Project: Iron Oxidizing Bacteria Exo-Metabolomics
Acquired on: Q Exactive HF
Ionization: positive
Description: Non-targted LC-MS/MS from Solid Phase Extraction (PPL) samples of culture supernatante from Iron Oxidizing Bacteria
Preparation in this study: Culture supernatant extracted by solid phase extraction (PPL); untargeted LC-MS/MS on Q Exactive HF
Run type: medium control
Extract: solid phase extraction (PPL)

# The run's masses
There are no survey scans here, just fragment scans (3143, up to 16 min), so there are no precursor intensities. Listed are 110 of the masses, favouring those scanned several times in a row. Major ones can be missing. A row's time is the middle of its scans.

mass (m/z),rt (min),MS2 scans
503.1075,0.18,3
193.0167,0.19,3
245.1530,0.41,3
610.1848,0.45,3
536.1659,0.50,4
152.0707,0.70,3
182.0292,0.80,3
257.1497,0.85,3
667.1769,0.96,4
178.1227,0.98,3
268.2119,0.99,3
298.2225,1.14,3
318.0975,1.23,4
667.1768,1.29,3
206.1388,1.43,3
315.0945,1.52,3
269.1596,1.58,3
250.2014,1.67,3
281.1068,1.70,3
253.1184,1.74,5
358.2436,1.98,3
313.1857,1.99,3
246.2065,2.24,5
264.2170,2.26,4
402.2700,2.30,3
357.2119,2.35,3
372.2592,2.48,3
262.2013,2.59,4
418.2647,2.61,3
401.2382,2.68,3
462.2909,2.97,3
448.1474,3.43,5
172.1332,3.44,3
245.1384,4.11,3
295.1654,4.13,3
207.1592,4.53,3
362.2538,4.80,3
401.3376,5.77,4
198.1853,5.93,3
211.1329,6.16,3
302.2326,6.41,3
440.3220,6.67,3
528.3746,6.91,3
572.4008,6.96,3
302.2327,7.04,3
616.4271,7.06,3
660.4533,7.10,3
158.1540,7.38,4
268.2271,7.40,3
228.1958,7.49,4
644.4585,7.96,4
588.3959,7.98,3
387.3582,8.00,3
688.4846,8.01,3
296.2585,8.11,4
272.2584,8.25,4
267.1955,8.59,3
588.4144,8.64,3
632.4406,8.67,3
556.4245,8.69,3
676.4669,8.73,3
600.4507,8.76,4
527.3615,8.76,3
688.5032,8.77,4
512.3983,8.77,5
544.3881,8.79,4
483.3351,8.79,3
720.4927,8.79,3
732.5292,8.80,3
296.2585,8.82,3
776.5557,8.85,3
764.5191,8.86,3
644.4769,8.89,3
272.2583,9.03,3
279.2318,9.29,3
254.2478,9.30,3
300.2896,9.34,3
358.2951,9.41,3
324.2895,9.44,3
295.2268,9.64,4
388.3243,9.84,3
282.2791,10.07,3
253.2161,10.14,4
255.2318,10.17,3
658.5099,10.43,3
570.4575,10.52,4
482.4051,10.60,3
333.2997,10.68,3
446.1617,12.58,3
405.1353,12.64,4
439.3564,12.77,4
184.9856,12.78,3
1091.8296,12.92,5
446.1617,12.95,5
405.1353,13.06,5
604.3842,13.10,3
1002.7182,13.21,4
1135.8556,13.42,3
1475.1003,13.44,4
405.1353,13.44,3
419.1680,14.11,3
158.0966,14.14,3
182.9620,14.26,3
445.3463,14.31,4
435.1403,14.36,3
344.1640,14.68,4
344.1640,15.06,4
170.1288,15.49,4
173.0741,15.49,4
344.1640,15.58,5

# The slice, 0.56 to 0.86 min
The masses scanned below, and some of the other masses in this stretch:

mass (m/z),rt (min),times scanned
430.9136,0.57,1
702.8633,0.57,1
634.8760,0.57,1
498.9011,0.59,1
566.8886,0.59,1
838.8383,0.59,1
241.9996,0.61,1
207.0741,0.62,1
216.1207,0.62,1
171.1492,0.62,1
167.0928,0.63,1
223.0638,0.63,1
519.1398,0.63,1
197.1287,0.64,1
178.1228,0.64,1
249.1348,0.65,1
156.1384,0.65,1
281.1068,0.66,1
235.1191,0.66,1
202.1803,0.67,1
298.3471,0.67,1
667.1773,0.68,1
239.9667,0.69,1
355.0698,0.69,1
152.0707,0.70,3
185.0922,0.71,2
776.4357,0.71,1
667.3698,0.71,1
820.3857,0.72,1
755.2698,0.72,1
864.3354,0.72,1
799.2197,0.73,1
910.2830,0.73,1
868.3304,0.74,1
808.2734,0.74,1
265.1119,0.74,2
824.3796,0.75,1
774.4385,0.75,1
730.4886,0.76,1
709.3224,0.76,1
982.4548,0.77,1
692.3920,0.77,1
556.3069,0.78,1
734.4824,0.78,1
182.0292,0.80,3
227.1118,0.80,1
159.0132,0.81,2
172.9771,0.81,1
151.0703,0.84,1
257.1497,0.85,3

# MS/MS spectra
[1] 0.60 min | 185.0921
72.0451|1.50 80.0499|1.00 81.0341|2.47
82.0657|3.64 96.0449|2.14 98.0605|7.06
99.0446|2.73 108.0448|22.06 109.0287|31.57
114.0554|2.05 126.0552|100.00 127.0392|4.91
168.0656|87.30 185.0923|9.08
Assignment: Assigned ions: 168.0656 C8H10NO3+, 127.0392 C6H7O3+, 126.0552 C6H8NO2+, 109.0287 C6H5O2+, 108.0448 C6H6NO+, 98.0605 C5H8NO+. The ion is C8H13N2O3+.

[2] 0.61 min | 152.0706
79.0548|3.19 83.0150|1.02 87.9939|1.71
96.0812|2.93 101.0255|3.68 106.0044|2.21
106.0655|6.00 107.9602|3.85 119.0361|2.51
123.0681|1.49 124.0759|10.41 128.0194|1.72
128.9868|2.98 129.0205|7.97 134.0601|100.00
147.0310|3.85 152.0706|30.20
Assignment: Fragments: 134.0601 C8H8NO+, 124.0759 C7H10NO+, 106.0655 C7H8N+. The ion is C8H10NO2+.

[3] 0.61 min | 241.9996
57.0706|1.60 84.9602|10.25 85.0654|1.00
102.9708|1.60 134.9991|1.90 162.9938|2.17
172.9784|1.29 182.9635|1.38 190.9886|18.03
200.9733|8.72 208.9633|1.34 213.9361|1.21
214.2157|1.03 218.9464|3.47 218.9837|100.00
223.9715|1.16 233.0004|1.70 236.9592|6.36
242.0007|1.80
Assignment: Reads as inorganic or metal-containing ion.

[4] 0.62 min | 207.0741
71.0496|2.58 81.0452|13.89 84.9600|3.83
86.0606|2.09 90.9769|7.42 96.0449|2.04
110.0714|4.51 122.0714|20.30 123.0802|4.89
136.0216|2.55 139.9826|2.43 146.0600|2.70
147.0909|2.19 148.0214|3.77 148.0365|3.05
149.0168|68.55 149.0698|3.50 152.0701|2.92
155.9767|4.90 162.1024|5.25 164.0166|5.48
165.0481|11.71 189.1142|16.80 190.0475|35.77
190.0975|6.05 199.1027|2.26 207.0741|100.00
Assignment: Neutral losses: NH3 to 190.0475. The ion is C8H12N2NaO3+. Another ion of the same compound would help confirm this.

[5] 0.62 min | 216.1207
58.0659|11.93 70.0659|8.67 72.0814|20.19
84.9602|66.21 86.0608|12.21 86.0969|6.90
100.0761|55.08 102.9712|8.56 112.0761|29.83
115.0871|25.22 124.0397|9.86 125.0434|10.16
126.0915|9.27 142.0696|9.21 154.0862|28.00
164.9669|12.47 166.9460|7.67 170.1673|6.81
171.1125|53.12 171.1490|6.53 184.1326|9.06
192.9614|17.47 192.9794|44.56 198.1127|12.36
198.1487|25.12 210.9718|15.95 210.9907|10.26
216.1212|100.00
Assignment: Small ions: 86.0969 C5H12N+, 72.0814 C4H10N+. No confident formula. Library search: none.

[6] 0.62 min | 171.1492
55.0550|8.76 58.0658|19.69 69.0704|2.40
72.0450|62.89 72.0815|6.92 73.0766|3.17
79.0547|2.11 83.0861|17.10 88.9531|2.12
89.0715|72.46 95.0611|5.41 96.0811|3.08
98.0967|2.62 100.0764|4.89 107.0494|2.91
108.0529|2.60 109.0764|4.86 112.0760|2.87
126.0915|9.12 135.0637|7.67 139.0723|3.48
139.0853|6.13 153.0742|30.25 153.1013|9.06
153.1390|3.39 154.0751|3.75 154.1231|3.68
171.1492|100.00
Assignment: Neutral losses: C2H7N to 126.0915. Peaks explained: 89.0715 C3H9N2O+, 83.0861 C6H11+, 72.0450 C3H6NO+, 58.0658 C3H8N+. Likely formula C9H18N2O ([M+H]+, ion C9H19N2O+).
Ranked candidates for C9H18N2O [M+H]+:
3-Cyclohexyl-1,1-dimethylurea, CN(C)C(=O)NC1CCCCC1 0.24
other 0.76

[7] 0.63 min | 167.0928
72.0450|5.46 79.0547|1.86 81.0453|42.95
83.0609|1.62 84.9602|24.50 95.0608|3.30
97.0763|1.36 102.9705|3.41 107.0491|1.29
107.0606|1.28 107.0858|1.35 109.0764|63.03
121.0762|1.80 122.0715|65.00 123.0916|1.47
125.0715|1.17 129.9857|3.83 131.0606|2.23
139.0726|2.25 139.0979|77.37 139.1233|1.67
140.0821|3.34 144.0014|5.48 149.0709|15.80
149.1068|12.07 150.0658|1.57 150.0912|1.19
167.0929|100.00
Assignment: Neutral losses: CO to 139.0979, CH3NO to 122.0715. Assigned ions: 139.0979 C6H11N4+, 122.0715 C6H8N3+, 109.0764 C6H9N2+, 81.0453 C4H5N2+. Likely formula C7H10N4O ([M+H]+, ion C7H11N4O+).
Ranked candidates for C7H10N4O [M+H]+:
4-amino-5-formamidomethyl-2-methylpyrimidine, Cc1ncc(CNC=O)c(N)n1 0.15
other 0.85

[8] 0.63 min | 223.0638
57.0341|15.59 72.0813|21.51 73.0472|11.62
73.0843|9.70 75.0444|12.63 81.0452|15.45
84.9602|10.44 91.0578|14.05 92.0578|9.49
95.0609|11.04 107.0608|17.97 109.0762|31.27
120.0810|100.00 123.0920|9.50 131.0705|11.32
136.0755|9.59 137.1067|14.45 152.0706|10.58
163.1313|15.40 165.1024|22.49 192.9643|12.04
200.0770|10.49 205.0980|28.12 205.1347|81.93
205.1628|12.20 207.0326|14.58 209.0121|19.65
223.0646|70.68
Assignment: Small ions: 120.0810 C8H10N+, 109.0762 C6H9N2+, 107.0608 C6H7N2+, 81.0452 C4H5N2+, 57.0341 C3H5O+. Often a marker: 120.0810 (phenylalanine immonium); isomers are possible. No confident formula. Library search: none.

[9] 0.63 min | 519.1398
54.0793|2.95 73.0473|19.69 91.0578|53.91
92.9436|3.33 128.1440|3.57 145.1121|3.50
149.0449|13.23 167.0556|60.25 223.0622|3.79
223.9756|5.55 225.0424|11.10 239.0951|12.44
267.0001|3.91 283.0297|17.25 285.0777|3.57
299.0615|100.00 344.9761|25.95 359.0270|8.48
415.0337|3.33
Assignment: Reads as siloxane background ion.

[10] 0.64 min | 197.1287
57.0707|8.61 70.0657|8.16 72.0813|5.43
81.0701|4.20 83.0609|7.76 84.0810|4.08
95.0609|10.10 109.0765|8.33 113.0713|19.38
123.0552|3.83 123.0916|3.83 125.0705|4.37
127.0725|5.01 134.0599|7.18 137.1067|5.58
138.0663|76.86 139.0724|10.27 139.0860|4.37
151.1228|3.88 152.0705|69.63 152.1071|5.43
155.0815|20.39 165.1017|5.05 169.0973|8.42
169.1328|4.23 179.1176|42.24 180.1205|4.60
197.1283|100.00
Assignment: Neutral losses: H2O to 179.1176, C2H4 to 169.0973, C3H6 to 155.0815, C2H7N to 152.0705. Assigned product ions: 179.1176 C10H15N2O+, 155.0815 C7H11N2O2+, 152.0705 C8H10NO2+. The ion is C10H17N2O2+.

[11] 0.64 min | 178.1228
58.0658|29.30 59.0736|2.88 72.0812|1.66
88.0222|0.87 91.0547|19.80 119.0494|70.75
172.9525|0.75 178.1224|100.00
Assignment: Fragment formulas: 119.0494 C8H7O+, 58.0658 C3H8N+. The ion is C11H16NO+. Likely class: Benzene and substituted derivatives.
Ranked candidates for C11H16NO [M]+:
(3-formylphenyl)methyl-trimethylazanium, C[N+](C)(C)Cc1cccc(C=O)c1 0.34
(2-formylphenyl)methyl-trimethylazanium, C[N+](C)(C)Cc1ccccc1C=O 0.27
trimethyl(phenacyl)azanium, C[N+](C)(C)CC(=O)c1ccccc1 0.16
(4-formylphenyl)methyl-trimethylazanium, C[N+](C)(C)Cc1ccc(C=O)cc1 0.04
other 0.19

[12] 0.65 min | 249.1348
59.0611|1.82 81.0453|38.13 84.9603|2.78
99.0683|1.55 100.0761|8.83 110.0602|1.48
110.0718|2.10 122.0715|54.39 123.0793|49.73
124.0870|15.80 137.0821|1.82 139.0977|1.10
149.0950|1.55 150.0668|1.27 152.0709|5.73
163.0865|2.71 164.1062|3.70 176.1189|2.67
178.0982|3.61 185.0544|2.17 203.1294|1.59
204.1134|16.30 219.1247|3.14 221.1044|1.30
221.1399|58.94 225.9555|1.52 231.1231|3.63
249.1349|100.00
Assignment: Likely formula C12H16N4O2 ([M+H]+, ion C12H17N4O2+). Likely class: Diazines.
Ranked candidates for C12H16N4O2 [M+H]+:
CC(=CC=CO)N(C=O)Cc1cnc(C)nc1N (in silico) 0.13
other 0.87

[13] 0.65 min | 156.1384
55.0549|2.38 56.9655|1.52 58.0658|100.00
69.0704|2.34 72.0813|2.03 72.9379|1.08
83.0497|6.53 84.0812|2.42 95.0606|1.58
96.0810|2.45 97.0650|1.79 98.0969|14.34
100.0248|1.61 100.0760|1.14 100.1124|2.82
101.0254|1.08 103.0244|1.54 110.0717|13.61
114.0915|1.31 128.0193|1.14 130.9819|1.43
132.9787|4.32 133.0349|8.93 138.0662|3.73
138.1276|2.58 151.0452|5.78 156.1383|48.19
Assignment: Assigned product ions: 98.0969 C6H12N+, 83.0497 C5H7O+, 58.0658 C3H8N+. Likely Triacetonamine, CC1(C)CC(=O)CC(C)(C)N1 (C9H17NO, [M+H]+).
Ranked candidates for C9H17NO [M+H]+:
Triacetonamine, CC1(C)CC(=O)CC(C)(C)N1 0.82
other 0.18

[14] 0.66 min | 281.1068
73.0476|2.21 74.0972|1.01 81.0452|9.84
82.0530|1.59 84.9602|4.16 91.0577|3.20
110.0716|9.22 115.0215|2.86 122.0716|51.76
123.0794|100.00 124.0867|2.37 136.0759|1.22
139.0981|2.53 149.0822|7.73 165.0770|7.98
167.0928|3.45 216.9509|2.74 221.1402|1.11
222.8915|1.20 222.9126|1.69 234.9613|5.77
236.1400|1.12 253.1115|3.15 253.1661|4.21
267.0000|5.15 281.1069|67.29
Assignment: Peaks explained: 165.0770 C7H9N4O+, 122.0716 C6H8N3+, 110.0716 C5H8N3+, 81.0452 C4H5N2+. Tentatively Cc1ncc(Cn2c(C)c(CCO)sc2=O)c(N)n1 (C12H16N4O2S, [M+H]+).
Ranked candidates for C12H16N4O2S [M+H]+:
Cc1ncc(Cn2c(C)c(CCO)sc2=O)c(N)n1 0.63
other 0.37

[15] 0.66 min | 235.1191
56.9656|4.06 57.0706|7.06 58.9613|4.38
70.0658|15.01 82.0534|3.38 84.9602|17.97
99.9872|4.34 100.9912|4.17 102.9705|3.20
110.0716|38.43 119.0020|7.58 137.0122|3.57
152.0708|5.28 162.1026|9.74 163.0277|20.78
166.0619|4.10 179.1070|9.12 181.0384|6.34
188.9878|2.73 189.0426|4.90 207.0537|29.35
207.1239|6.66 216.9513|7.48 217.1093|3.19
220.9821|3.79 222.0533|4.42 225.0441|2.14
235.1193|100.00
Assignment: Neutral losses: CO to 207.1239. Fragments: 110.0716 C5H8N3+, 70.0658 C4H8N+. Tentatively Cyclo(his-pro), O=C1C(Cc2cnc[nH]2)N=C(O)C2CCCN12 (C11H14N4O2, [M+H]+).

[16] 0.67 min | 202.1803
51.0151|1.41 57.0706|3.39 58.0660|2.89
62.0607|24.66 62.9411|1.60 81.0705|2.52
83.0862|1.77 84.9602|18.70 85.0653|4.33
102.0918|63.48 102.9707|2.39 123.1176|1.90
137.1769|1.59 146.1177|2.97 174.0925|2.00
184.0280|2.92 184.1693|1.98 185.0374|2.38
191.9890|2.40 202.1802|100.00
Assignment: Assigned product ions: 146.1177 C7H16NO2+, 102.0918 C5H12NO+, 85.0653 C5H9O+, 62.0607 C2H8NO+, 58.0660 C3H8N+, 57.0706 C4H9+. Likely 4-Hydroxy-1-(2-hydroxyethyl)-2,2,6,6-tetramethylpiperidine, CC1(C)CC(O)CC(C)(C)N1CCO (C11H23NO2, [M+H]+). Likely class: Piperidines.
Ranked candidates for C11H23NO2 [M+H]+:
4-Hydroxy-1-(2-hydroxyethyl)-2,2,6,6-tetramethylpiperidine, CC1(C)CC(O)CC(C)(C)N1CCO 0.76
1-(2-hydroxyethyl)-2,2,5,6-tetramethylpiperidin-4-ol, CC1C(O)CC(C)(C)N(CCO)C1C 0.04
1-(2-hydroxyethyl)-2,2,5,5-tetramethylpiperidin-4-ol, CC1(C)CN(CCO)C(C)(C)CC1O 0.04
other 0.16

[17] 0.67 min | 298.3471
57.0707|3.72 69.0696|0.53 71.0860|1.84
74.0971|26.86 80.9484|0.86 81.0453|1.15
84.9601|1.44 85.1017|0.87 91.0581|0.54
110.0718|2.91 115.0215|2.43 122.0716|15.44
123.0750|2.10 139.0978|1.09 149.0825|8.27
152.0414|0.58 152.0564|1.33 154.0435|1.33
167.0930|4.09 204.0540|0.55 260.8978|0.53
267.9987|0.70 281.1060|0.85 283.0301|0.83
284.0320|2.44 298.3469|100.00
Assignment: Fragments: 74.0971 C4H12N+, 71.0860 C5H11+, 57.0707 C4H9+. Tentative composition C20H44N+.

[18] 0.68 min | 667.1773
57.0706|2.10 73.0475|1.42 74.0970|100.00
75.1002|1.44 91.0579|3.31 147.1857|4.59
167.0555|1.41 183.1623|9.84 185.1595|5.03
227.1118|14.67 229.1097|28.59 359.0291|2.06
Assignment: Reads as siloxane background ion. A better scan would help confirm this.

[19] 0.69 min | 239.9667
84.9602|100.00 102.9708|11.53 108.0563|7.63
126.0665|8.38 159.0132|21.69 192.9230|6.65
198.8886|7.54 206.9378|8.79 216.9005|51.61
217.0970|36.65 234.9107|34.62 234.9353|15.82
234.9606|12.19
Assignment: Reads as inorganic or metal-containing ion.

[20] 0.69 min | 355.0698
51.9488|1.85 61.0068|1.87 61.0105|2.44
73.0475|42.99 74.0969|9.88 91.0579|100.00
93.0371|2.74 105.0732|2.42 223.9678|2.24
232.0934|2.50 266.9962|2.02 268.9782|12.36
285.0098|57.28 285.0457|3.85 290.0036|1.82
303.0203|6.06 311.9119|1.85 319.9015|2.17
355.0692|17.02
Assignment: Reads as siloxane background ion.

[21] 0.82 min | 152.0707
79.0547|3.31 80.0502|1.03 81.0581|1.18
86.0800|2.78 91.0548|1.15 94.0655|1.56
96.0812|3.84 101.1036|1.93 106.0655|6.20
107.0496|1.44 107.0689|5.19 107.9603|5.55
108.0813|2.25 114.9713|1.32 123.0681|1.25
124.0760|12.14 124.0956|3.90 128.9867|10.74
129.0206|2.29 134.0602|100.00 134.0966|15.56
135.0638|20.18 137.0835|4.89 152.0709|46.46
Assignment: The ion is C8H10NO2+. Possibly formed in the source.

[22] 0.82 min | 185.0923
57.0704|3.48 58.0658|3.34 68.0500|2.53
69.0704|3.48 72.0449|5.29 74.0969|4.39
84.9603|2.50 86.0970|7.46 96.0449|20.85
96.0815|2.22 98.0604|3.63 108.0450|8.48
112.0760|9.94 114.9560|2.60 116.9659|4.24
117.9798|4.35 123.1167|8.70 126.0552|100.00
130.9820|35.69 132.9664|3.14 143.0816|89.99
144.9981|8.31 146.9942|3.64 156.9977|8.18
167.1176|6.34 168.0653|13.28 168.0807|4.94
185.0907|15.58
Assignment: Assigned ions: 143.0816 C6H11N2O2+, 126.0552 C6H8NO2+, 96.0449 C5H6NO+. The ion is C8H13N2O3+.

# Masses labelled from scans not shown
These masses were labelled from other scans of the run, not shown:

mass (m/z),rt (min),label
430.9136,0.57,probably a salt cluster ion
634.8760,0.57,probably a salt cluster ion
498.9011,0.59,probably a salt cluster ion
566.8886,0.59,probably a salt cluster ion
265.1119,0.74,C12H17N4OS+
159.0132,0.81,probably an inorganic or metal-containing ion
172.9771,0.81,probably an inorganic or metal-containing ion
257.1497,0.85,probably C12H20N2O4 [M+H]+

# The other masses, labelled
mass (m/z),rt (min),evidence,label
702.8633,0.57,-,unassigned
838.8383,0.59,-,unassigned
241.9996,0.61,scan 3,probably an inorganic or metal-containing ion
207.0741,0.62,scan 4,probably C8H12N2NaO3+
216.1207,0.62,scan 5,unassigned
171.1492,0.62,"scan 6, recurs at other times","probably C9H18N2O [M+H]+ (perhaps background, or a peak's tail)"
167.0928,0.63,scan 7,probably C7H10N4O [M+H]+
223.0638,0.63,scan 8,unassigned
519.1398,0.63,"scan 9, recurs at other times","probably a siloxane background ion (perhaps background, or a peak's tail)"
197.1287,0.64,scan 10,C10H17N2O2+
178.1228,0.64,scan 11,C11H16NO+
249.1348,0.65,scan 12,probably C12H16N4O2 [M+H]+
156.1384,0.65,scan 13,"likely Triacetonamine, C9H17NO [M+H]+, usually a lab contaminant"
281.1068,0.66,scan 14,"tentatively Cc1ncc(Cn2c(C)c(CCO)sc2=O)c(N)n1, C12H16N4O2S [M+H]+"
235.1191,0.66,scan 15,"tentatively Cyclo(his-pro), C11H14N4O2 [M+H]+"
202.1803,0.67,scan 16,"likely 4-Hydroxy-1-(2-hydroxyethyl)-2,2,6,6-tetramethylpiperidine, C11H23NO2 [M+H]+, usually a lab contaminant"
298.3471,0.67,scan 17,tentatively C20H44N+
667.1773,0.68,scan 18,probably a siloxane background ion
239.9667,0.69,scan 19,probably an inorganic or metal-containing ion
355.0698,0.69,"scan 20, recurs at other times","probably a siloxane background ion (perhaps background, or a peak's tail)"
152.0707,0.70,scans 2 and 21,C8H10NO2+
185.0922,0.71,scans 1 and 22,C8H13N2O3+
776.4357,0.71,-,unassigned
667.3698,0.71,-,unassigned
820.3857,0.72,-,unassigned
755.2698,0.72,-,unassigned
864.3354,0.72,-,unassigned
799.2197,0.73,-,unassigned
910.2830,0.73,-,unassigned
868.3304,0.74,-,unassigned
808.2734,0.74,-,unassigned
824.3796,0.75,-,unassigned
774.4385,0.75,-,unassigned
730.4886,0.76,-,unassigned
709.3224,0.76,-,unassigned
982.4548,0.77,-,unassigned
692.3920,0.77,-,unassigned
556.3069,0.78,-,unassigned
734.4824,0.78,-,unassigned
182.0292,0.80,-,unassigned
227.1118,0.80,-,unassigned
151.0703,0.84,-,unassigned